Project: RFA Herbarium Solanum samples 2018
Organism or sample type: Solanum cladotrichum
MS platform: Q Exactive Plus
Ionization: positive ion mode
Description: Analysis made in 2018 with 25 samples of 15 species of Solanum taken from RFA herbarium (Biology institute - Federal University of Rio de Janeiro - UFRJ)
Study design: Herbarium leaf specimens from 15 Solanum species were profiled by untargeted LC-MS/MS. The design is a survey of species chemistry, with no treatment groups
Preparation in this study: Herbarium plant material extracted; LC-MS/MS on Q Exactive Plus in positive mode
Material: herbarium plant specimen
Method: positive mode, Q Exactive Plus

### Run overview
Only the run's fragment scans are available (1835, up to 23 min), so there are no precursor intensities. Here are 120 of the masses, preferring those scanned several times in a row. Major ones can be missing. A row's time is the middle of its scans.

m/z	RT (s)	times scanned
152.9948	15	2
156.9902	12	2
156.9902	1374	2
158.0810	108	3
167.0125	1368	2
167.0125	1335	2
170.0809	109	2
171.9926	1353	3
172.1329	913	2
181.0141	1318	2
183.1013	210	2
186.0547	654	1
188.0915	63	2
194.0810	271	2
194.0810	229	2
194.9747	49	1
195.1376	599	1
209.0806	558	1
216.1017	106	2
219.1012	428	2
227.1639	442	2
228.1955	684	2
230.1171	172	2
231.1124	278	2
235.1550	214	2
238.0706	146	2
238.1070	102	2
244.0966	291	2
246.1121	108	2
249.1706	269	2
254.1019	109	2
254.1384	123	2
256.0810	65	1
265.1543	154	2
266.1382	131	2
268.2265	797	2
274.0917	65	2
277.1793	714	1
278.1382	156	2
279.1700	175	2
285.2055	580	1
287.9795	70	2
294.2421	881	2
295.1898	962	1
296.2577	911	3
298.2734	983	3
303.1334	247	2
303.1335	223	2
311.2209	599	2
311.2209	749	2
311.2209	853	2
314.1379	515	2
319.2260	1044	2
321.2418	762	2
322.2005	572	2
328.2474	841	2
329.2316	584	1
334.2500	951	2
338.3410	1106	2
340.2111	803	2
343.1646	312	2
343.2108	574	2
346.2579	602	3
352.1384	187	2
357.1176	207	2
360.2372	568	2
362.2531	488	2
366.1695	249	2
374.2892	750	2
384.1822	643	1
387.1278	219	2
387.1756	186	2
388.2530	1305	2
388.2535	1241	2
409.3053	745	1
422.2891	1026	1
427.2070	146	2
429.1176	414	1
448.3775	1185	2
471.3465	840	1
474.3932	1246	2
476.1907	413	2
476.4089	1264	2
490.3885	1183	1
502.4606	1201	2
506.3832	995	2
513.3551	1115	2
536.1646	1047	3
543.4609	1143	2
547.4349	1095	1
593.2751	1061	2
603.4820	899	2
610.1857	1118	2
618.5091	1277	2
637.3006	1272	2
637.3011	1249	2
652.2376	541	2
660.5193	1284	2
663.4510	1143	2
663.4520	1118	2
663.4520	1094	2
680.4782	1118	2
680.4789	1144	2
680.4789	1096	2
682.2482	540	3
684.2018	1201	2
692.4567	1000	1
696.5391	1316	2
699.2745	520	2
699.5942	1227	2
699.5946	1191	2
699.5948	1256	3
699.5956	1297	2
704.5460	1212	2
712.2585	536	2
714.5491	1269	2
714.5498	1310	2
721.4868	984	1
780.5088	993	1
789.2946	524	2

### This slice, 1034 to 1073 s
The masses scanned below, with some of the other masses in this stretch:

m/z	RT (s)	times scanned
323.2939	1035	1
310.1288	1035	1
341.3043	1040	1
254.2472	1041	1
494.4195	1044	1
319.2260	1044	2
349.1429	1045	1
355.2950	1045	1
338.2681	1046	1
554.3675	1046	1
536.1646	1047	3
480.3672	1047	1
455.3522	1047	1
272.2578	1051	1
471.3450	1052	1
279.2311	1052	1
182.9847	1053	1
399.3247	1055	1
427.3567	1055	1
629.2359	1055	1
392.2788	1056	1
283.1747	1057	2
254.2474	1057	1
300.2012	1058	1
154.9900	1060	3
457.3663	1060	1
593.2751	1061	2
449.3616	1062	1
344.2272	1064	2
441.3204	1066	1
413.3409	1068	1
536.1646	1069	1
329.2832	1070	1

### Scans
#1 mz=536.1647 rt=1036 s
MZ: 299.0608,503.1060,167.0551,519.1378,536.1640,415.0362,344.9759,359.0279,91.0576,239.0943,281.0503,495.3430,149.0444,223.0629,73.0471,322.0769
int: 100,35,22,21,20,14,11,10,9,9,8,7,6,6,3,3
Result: Reads as siloxane background ion.

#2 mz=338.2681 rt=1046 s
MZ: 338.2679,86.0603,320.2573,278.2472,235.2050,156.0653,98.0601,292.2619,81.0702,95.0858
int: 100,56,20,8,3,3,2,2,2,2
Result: The ion is C20H36NO3+.
Fragment ions:
m/z 338.2679 C20H36NO3+ precursor
m/z 320.2573 C20H34NO2+ loss of H2O
m/z 278.2472 C18H32NO+ loss of C2H4O2
m/z 235.2050 C16H27O+
m/z 156.0653 C7H10NO3+
m/z 98.0601 C5H8NO+
m/z 86.0603 C4H8NO+

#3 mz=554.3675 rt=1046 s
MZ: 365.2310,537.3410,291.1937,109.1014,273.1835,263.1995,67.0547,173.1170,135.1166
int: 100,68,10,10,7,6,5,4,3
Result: Best ion formula, uncertain: C30H52NO8+.
Fragment ions:
m/z 537.3410 C30H49O8+ loss of NH3
m/z 365.2310 C21H33O5+
m/z 263.1995 C17H27O2+
m/z 109.1014 C8H13+
m/z 67.0547 C5H7+

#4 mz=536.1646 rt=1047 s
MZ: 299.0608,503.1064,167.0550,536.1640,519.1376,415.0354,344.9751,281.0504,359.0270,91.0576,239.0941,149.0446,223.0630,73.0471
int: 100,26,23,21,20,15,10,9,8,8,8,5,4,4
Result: Reads as siloxane background ion.

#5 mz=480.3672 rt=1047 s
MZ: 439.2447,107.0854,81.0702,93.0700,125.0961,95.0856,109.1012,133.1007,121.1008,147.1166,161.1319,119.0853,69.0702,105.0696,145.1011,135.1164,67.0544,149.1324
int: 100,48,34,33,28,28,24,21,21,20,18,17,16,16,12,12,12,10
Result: Likely formula C28H46O5 ([M+NH4]+, ion C28H50NO5+).
Fragment ions:
m/z 161.1319 C12H17+
m/z 149.1324 C11H17+
m/z 147.1166 C11H15+
m/z 145.1011 C11H13+
m/z 135.1164 C10H15+
m/z 133.1007 C10H13+
m/z 125.0961 C8H13O+
m/z 121.1008 C9H13+
m/z 119.0853 C9H11+
m/z 109.1012 C8H13+
m/z 107.0854 C8H11+
m/z 105.0696 C8H9+
m/z 95.0856 C7H11+
m/z 93.0700 C7H9+
m/z 81.0702 C6H9+
m/z 69.0702 C5H9+
m/z 67.0544 C5H7+

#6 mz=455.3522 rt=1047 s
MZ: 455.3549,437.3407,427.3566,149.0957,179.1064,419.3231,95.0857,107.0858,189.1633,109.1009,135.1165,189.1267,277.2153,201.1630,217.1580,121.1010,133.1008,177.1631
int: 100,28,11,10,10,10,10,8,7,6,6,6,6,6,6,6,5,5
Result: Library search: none. Formula candidates: C30H47O3+ 0.89. Under C30H47O3+: assigned ions: 437.3407 C30H45O2+, 427.3566 C29H47O2+, 277.2153 C18H29O2+, 217.1580 C15H21O+, 201.1630 C15H21+, 189.1633 C14H21+, 189.1267 C13H17O+, 179.1064 C11H15O2+, 177.1631 C13H21+, 149.0957 C10H13O+, 135.1165 C10H15+, 133.1008 C10H13+, 121.1010 C9H13+, 109.1009 C8H13+, 107.0858 C8H11+, 95.0857 C7H11+. Neutral losses: CO to 427.3566.

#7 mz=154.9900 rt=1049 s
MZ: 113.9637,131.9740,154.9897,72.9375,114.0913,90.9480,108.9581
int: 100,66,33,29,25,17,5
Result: Reads as inorganic or metal-containing ion.

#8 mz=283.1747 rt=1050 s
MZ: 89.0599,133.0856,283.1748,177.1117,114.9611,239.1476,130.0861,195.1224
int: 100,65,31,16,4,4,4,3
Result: Hexaethylene glycol, C12H26O7, [M+H]+, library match (level 2). SMILES OCCOCCOCCOCCOCCOCCO. Class: Organic oxygen compounds > Organooxygen compounds.
Fragment ions:
m/z 283.1748 C12H27O7+ precursor
m/z 239.1476 C10H23O6+ loss of C2H4O
m/z 195.1224 C8H19O5+ (piece *OCCOCCOCCOCCO)
m/z 177.1117 C8H17O4+ (piece *CCOCCOCCOCCO)
m/z 133.0856 C6H13O3+ (piece *CCOCCOCCO)
m/z 89.0599 C4H9O2+ (piece *CCOCCO)

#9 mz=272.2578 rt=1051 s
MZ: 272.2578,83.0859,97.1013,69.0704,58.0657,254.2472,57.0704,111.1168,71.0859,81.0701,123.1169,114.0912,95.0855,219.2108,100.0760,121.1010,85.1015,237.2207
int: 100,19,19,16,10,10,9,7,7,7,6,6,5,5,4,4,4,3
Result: Likely formula C16H33NO2 ([M+H]+, ion C16H34NO2+).
Fragment ions:
m/z 272.2578 C16H34NO2+ precursor
m/z 254.2472 C16H32NO+ loss of H2O
m/z 237.2207 C16H29O+ loss of H2O + NH3
m/z 219.2108 C16H27+ loss of 2 H2O + NH3
m/z 123.1169 C9H15+
m/z 121.1010 C9H13+
m/z 114.0912 C6H12NO+
m/z 111.1168 C8H15+
m/z 100.0760 C5H10NO+
m/z 97.1013 C7H13+
m/z 95.0855 C7H11+
m/z 85.1015 C6H13+
m/z 83.0859 C6H11+
m/z 81.0701 C6H9+
m/z 71.0859 C5H11+
m/z 69.0704 C5H9+
m/z 58.0657 C3H8N+
m/z 57.0704 C4H9+

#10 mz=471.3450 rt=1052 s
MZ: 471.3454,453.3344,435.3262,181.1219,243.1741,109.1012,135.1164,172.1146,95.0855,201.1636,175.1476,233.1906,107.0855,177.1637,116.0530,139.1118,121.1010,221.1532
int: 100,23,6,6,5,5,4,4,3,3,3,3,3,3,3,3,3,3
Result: The ion is best explained as C30H47O4+.
Fragment ions:
m/z 471.3454 C30H47O4+ precursor
m/z 453.3344 C30H45O3+ loss of H2O
m/z 435.3262 C30H43O2+ loss of 2 H2O
m/z 243.1741 C17H23O+
m/z 233.1906 C16H25O+
m/z 221.1532 C14H21O2+
m/z 201.1636 C15H21+
m/z 181.1219 C11H17O2+
m/z 177.1637 C13H21+
m/z 175.1476 C13H19+
m/z 139.1118 C9H15O+
m/z 135.1164 C10H15+
m/z 121.1010 C9H13+
m/z 109.1012 C8H13+
m/z 107.0855 C8H11+
m/z 95.0855 C7H11+

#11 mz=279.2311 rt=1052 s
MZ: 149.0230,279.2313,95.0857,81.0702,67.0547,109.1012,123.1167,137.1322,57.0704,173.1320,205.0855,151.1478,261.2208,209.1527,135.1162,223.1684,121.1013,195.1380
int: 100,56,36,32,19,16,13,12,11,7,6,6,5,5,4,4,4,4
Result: The ion is C18H31O2+. Likely class: Fatty Acyls.
Fragment ions:
m/z 279.2313 C18H31O2+ precursor
m/z 261.2208 C18H29O+ loss of H2O
m/z 223.1684 C14H23O2+ loss of C4H8
m/z 209.1527 C13H21O2+ loss of C5H10
m/z 151.1478 C11H19+
m/z 137.1322 C10H17+
m/z 135.1162 C10H15+
m/z 123.1167 C9H15+
m/z 121.1013 C9H13+
m/z 109.1012 C8H13+
m/z 95.0857 C7H11+
m/z 81.0702 C6H9+
m/z 67.0547 C5H7+
m/z 57.0704 C4H9+

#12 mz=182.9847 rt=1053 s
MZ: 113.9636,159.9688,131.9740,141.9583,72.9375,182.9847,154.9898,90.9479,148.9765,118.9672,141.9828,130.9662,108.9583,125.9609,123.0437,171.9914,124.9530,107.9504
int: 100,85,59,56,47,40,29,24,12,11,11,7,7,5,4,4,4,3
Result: Reads as inorganic or metal-containing ion.

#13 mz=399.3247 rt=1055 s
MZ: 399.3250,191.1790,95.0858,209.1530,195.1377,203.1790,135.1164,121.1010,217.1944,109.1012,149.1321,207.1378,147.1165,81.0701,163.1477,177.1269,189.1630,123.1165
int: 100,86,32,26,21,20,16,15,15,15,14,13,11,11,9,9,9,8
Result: The ion is C27H43O2+. Likely class: Steroids and steroid derivatives.
Ranked candidates for C27H44O3 [M+H-H2O]+:
3-Epicabraleahydroxylactone, CC1(C2CCC3(C)C2CCC2C4(C)CCC(O)C(C)(C)C4CCC23C)CCC(=O)O1: 0.19
none of these: 0.81
Fragment ions:
m/z 399.3250 C27H43O2+ precursor
m/z 217.1944 C16H25+
m/z 209.1530 C13H21O2+
m/z 207.1378 C13H19O2+
m/z 203.1790 C15H23+
m/z 195.1377 C12H19O2+
m/z 191.1790 C14H23+
m/z 189.1630 C14H21+
m/z 177.1269 C12H17O+
m/z 163.1477 C12H19+
m/z 149.1321 C11H17+
m/z 147.1165 C11H15+
m/z 135.1164 C10H15+
m/z 123.1165 C9H15+
m/z 121.1010 C9H13+
m/z 109.1012 C8H13+
m/z 95.0858 C7H11+
m/z 81.0701 C6H9+

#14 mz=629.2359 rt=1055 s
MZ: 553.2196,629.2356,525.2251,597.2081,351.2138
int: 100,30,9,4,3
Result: Best ion formula, uncertain: C35H34N4NaO6+. Another ion of the same compound would help confirm this.
Fragment ions:
m/z 629.2356 C35H34N4NaO6+ precursor
m/z 597.2081 C34H30N4NaO5+ loss of CH4O
m/z 553.2196 C33H30N4NaO3+ loss of C2H4O3

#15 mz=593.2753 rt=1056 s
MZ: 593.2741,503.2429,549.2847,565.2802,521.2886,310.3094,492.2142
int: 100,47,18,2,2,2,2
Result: Likely formula C35H36N4O5 ([M+H]+, ion C35H37N4O5+). Likely class: Tetrapyrroles and derivatives.
Ranked candidates for C35H36N4O5 [M+H]+:
C=CC1=C(C)c2cc3[nH]c(c4c5[nH]c(cc6nc(cc1n2)C(C)=C6CC)c(C)c5C(=O)OC4=O)C(CCC(=O)OCC)C3C: 0.50
none of these: 0.50
Fragment ions:
m/z 593.2741 C35H37N4O5+ precursor
m/z 565.2802 C34H37N4O4+ loss of CO
m/z 549.2847 C34H37N4O3+ loss of CO2
m/z 503.2429 C32H31N4O2+ loss of C3H6O3

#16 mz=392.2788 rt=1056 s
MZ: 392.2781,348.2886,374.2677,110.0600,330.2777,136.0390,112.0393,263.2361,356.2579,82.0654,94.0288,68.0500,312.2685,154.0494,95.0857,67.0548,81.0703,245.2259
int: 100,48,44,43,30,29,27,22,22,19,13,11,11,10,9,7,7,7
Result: The ion is C23H38NO4+.
Fragment ions:
m/z 392.2781 C23H38NO4+ precursor
m/z 374.2677 C23H36NO3+ loss of H2O
m/z 356.2579 C23H34NO2+ loss of 2 H2O
m/z 348.2886 C22H38NO2+ loss of CO2
m/z 330.2777 C22H36NO+ loss of CH2O3
m/z 312.2685 C22H34N+ loss of CH4O4
m/z 263.2361 C18H31O+
m/z 245.2259 C18H29+
m/z 154.0494 C7H8NO3+
m/z 136.0390 C7H6NO2+
m/z 112.0393 C5H6NO2+
m/z 110.0600 C6H8NO+
m/z 95.0857 C7H11+
m/z 94.0288 C5H4NO+
m/z 82.0654 C5H8N+
m/z 81.0703 C6H9+
m/z 68.0500 C4H6N+
m/z 67.0548 C5H7+

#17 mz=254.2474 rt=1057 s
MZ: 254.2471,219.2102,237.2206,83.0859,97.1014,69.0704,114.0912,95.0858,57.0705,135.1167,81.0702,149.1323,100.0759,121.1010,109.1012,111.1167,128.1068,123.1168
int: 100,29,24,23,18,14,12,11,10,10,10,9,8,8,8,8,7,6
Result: Likely formula C16H31NO ([M+H]+, ion C16H32NO+). Likely class: Fatty Acyls.
Fragment ions:
m/z 254.2471 C16H32NO+ precursor
m/z 237.2206 C16H29O+ loss of NH3
m/z 219.2102 C16H27+ loss of H2O + NH3
m/z 135.1167 C10H15+
m/z 128.1068 C7H14NO+
m/z 123.1168 C9H15+
m/z 121.1010 C9H13+
m/z 114.0912 C6H12NO+
m/z 111.1167 C8H15+
m/z 109.1012 C8H13+
m/z 100.0759 C5H10NO+
m/z 97.1014 C7H13+
m/z 95.0858 C7H11+
m/z 83.0859 C6H11+
m/z 81.0702 C6H9+
m/z 69.0704 C5H9+
m/z 57.0705 C4H9+

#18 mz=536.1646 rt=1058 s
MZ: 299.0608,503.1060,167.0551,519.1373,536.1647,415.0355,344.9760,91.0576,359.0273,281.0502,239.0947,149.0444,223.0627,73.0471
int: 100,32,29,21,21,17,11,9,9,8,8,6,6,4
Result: Reads as siloxane background ion.

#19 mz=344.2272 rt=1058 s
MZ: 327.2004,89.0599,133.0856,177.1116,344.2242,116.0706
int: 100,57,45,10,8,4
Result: heptaethylene glycol, OCCOCCOCCOCCOCCOCCOCCO; C14H30O8, [M+NH4]+. No standard was run. Likely class: Organooxygen compounds.
Ranked candidates for C14H30O8 [M+NH4]+:
heptaethylene glycol, OCCOCCOCCOCCOCCOCCOCCO: 0.94
none of these: 0.06
Fragment ions:
m/z 344.2242 C14H34NO8+ precursor
m/z 327.2004 C14H31O8+ loss of NH3
m/z 177.1116 C8H17O4+ (piece *CCOCCOCCOCCO)
m/z 133.0856 C6H13O3+ (piece *CCOCCOCCO)
m/z 89.0599 C4H9O2+ (piece *CCOCCO)

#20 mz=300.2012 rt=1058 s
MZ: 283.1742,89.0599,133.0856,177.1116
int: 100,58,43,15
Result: Hexaethylene glycol, OCCOCCOCCOCCOCCOCCO; C12H26O7, [M+NH4]+. No standard was run. Likely class: Organooxygen compounds.
Ranked candidates for C12H26O7 [M+NH4]+:
Hexaethylene glycol, OCCOCCOCCOCCOCCOCCO: 0.94
none of these: 0.06
Fragment ions:
m/z 283.1742 C12H27O7+ loss of NH3
m/z 133.0856 C6H13O3+ (piece *CCOCCOCCO)
m/z 89.0599 C4H9O2+ (piece *CCOCCO)

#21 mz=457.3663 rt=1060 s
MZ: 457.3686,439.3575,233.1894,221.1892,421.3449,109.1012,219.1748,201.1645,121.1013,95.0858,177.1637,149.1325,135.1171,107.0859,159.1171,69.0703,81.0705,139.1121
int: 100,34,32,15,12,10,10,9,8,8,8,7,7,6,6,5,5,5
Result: Level 3: related to the [M+H-2H2O]+ ion of Protopanaxatriol, CC(C)=CCCC(C)(O)C1CCC2(C)C1C(O)CC1C3(C)CCC(O)C(C)(C)C3C(O)CC12C, with +O (+15.9949 Da). Ion formula C30H49O3+. The link is tentative.
Fragment ions:
m/z 457.3686 C30H49O3+ precursor
m/z 439.3575 C30H47O2+ loss of H2O
m/z 421.3449 C30H45O+ loss of 2 H2O
m/z 233.1894 C16H25O+
m/z 221.1892 C15H25O+
m/z 219.1748 C15H23O+
m/z 177.1637 C13H21+
m/z 159.1171 C12H15+
m/z 149.1325 C11H17+
m/z 139.1121 C9H15O+
m/z 135.1171 C10H15+
m/z 121.1013 C9H13+
m/z 109.1012 C8H13+
m/z 107.0859 C8H11+
m/z 95.0858 C7H11+
m/z 81.0705 C6H9+
m/z 69.0703 C5H9+

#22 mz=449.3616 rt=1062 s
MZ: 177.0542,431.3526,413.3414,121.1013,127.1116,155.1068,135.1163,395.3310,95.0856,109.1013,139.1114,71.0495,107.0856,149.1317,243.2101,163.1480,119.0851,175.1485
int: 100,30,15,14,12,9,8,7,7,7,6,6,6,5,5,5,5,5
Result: Likely formula C28H48O4 ([M+H]+, ion C28H49O4+).
Ranked candidates for C28H48O4 [M+H]+:
Typhasterol, CC(C)C(C)C(O)C(O)C(C)C1CCC2C3CC(=O)C4CC(O)CCC4(C)C3CCC12C: 0.23
CC(CCC(=O)OC(C)(C)C)C1CCC2C3CC(O)C4CC(O)CCC4(C)C3CCC12C (in silico): 0.04
CC(CCC(=O)OC(C)(C)C)C1CCC2C3CCC4CC(O)CCC4(C)C3CC(O)C12C: 0.03
none of these: 0.70
Fragment ions:
m/z 431.3526 C28H47O3+ loss of H2O
m/z 413.3414 C28H45O2+ loss of 2 H2O
m/z 395.3310 C28H43O+ loss of 3 H2O
m/z 243.2101 C18H27+
m/z 177.0542 C10H9O3+
m/z 175.1485 C13H19+
m/z 163.1480 C12H19+
m/z 155.1068 C9H15O2+
m/z 149.1317 C11H17+
m/z 139.1114 C9H15O+
m/z 135.1163 C10H15+
m/z 127.1116 C8H15O+
m/z 121.1013 C9H13+
m/z 119.0851 C9H11+
m/z 109.1013 C8H13+
m/z 107.0856 C8H11+
m/z 95.0856 C7H11+
m/z 71.0495 C4H7O+

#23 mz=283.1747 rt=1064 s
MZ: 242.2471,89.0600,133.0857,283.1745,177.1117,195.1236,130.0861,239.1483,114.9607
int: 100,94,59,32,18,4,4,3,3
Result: [M+H]+ of C12H26O7, probably Hexaethylene glycol, OCCOCCOCCOCCOCCOCCO. Likely class: Organooxygen compounds.
Ranked candidates for C12H26O7 [M+H]+:
Hexaethylene glycol, OCCOCCOCCOCCOCCOCCO: 0.84
none of these: 0.16
Fragment ions:
m/z 283.1745 C12H27O7+ precursor
m/z 177.1117 C8H17O4+ (piece *CCOCCOCCOCCO)
m/z 133.0857 C6H13O3+ (piece *CCOCCOCCO)
m/z 89.0600 C4H9O2+ (piece *CCOCCO)

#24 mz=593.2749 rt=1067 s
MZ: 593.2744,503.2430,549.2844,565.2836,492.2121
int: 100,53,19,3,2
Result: [M+H]+ of C35H36N4O5; best candidate, uncertain: C=CC1=C(C)c2cc3[nH]c(c4c5[nH]c(cc6nc(cc1n2)C(C)=C6CC)c(C)c5C(=O)OC4=O)C(CCC(=O)OCC)C3C. Likely class: Tetrapyrroles and derivatives.
Ranked candidates for C35H36N4O5 [M+H]+:
C=CC1=C(C)c2cc3[nH]c(c4c5[nH]c(cc6nc(cc1n2)C(C)=C6CC)c(C)c5C(=O)OC4=O)C(CCC(=O)OCC)C3C: 0.50
none of these: 0.50
Fragment ions:
m/z 593.2744 C35H37N4O5+ precursor
m/z 549.2844 C34H37N4O3+ loss of CO2
m/z 503.2430 C32H31N4O2+ loss of C3H6O3

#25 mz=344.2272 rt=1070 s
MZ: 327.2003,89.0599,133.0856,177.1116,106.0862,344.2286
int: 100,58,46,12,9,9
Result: heptaethylene glycol, OCCOCCOCCOCCOCCOCCOCCO; C14H30O8, [M+NH4]+. No standard was run. Likely class: Organooxygen compounds.
Ranked candidates for C14H30O8 [M+NH4]+:
heptaethylene glycol, OCCOCCOCCOCCOCCOCCOCCO: 0.94
none of these: 0.06
Fragment ions:
m/z 344.2286 C14H34NO8+ precursor
m/z 327.2003 C14H31O8+ loss of NH3
m/z 177.1116 C8H17O4+ (piece *CCOCCOCCOCCO)
m/z 133.0856 C6H13O3+ (piece *CCOCCOCCO)
m/z 89.0599 C4H9O2+ (piece *CCOCCO)

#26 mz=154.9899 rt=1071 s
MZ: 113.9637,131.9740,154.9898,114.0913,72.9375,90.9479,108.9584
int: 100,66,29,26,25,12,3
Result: Reads as inorganic or metal-containing ion.

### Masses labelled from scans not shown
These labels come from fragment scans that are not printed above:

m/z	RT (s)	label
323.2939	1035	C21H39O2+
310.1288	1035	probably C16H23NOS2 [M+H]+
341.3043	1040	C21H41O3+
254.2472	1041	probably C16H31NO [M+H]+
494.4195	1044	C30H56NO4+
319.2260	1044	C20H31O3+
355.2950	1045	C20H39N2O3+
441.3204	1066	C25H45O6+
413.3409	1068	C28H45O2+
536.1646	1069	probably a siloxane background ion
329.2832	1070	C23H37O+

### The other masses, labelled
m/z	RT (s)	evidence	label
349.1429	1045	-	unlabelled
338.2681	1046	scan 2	C20H36NO3+
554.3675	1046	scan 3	tentatively C30H52NO8+
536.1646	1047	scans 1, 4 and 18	probably a siloxane background ion
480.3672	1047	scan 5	probably C28H46O5 [M+NH4]+
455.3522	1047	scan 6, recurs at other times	unlabelled (perhaps background, or a peak's tail)
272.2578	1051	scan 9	probably C16H33NO2 [M+H]+
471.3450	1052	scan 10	C30H47O4+
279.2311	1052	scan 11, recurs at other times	C18H31O2+ (perhaps background, or a peak's tail)
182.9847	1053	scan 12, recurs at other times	probably an inorganic or metal-containing ion (perhaps background, or a peak's tail)
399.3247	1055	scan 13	C27H43O2+
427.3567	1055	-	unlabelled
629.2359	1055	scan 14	tentatively C35H34N4NaO6+
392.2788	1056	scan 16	C23H38NO4+
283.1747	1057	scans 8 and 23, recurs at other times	putatively Hexaethylene glycol, C12H26O7 [M+H]+, usually a lab contaminant (perhaps background, or a peak's tail)
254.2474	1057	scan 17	probably C16H31NO [M+H]+
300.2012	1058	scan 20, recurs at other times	Hexaethylene glycol, C12H26O7 [M+NH4]+, usually a lab contaminant (perhaps background, or a peak's tail)
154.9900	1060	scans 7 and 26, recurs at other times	probably an inorganic or metal-containing ion (perhaps background, or a peak's tail)
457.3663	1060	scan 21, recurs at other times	C30H49O3+ (perhaps background, or a peak's tail)
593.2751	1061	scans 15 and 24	tentatively C=CC1=C(C)c2cc3[nH]c(c4c5[nH]c(cc6nc(cc1n2)C(C)=C6CC)c(C)c5C(=O)OC4=O)C(CCC(=O)OCC)C3C, C35H36N4O5 [M+H]+
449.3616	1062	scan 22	probably C28H48O4 [M+H]+
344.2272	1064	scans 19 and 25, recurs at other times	heptaethylene glycol, C14H30O8 [M+NH4]+, usually a lab contaminant (perhaps background, or a peak's tail)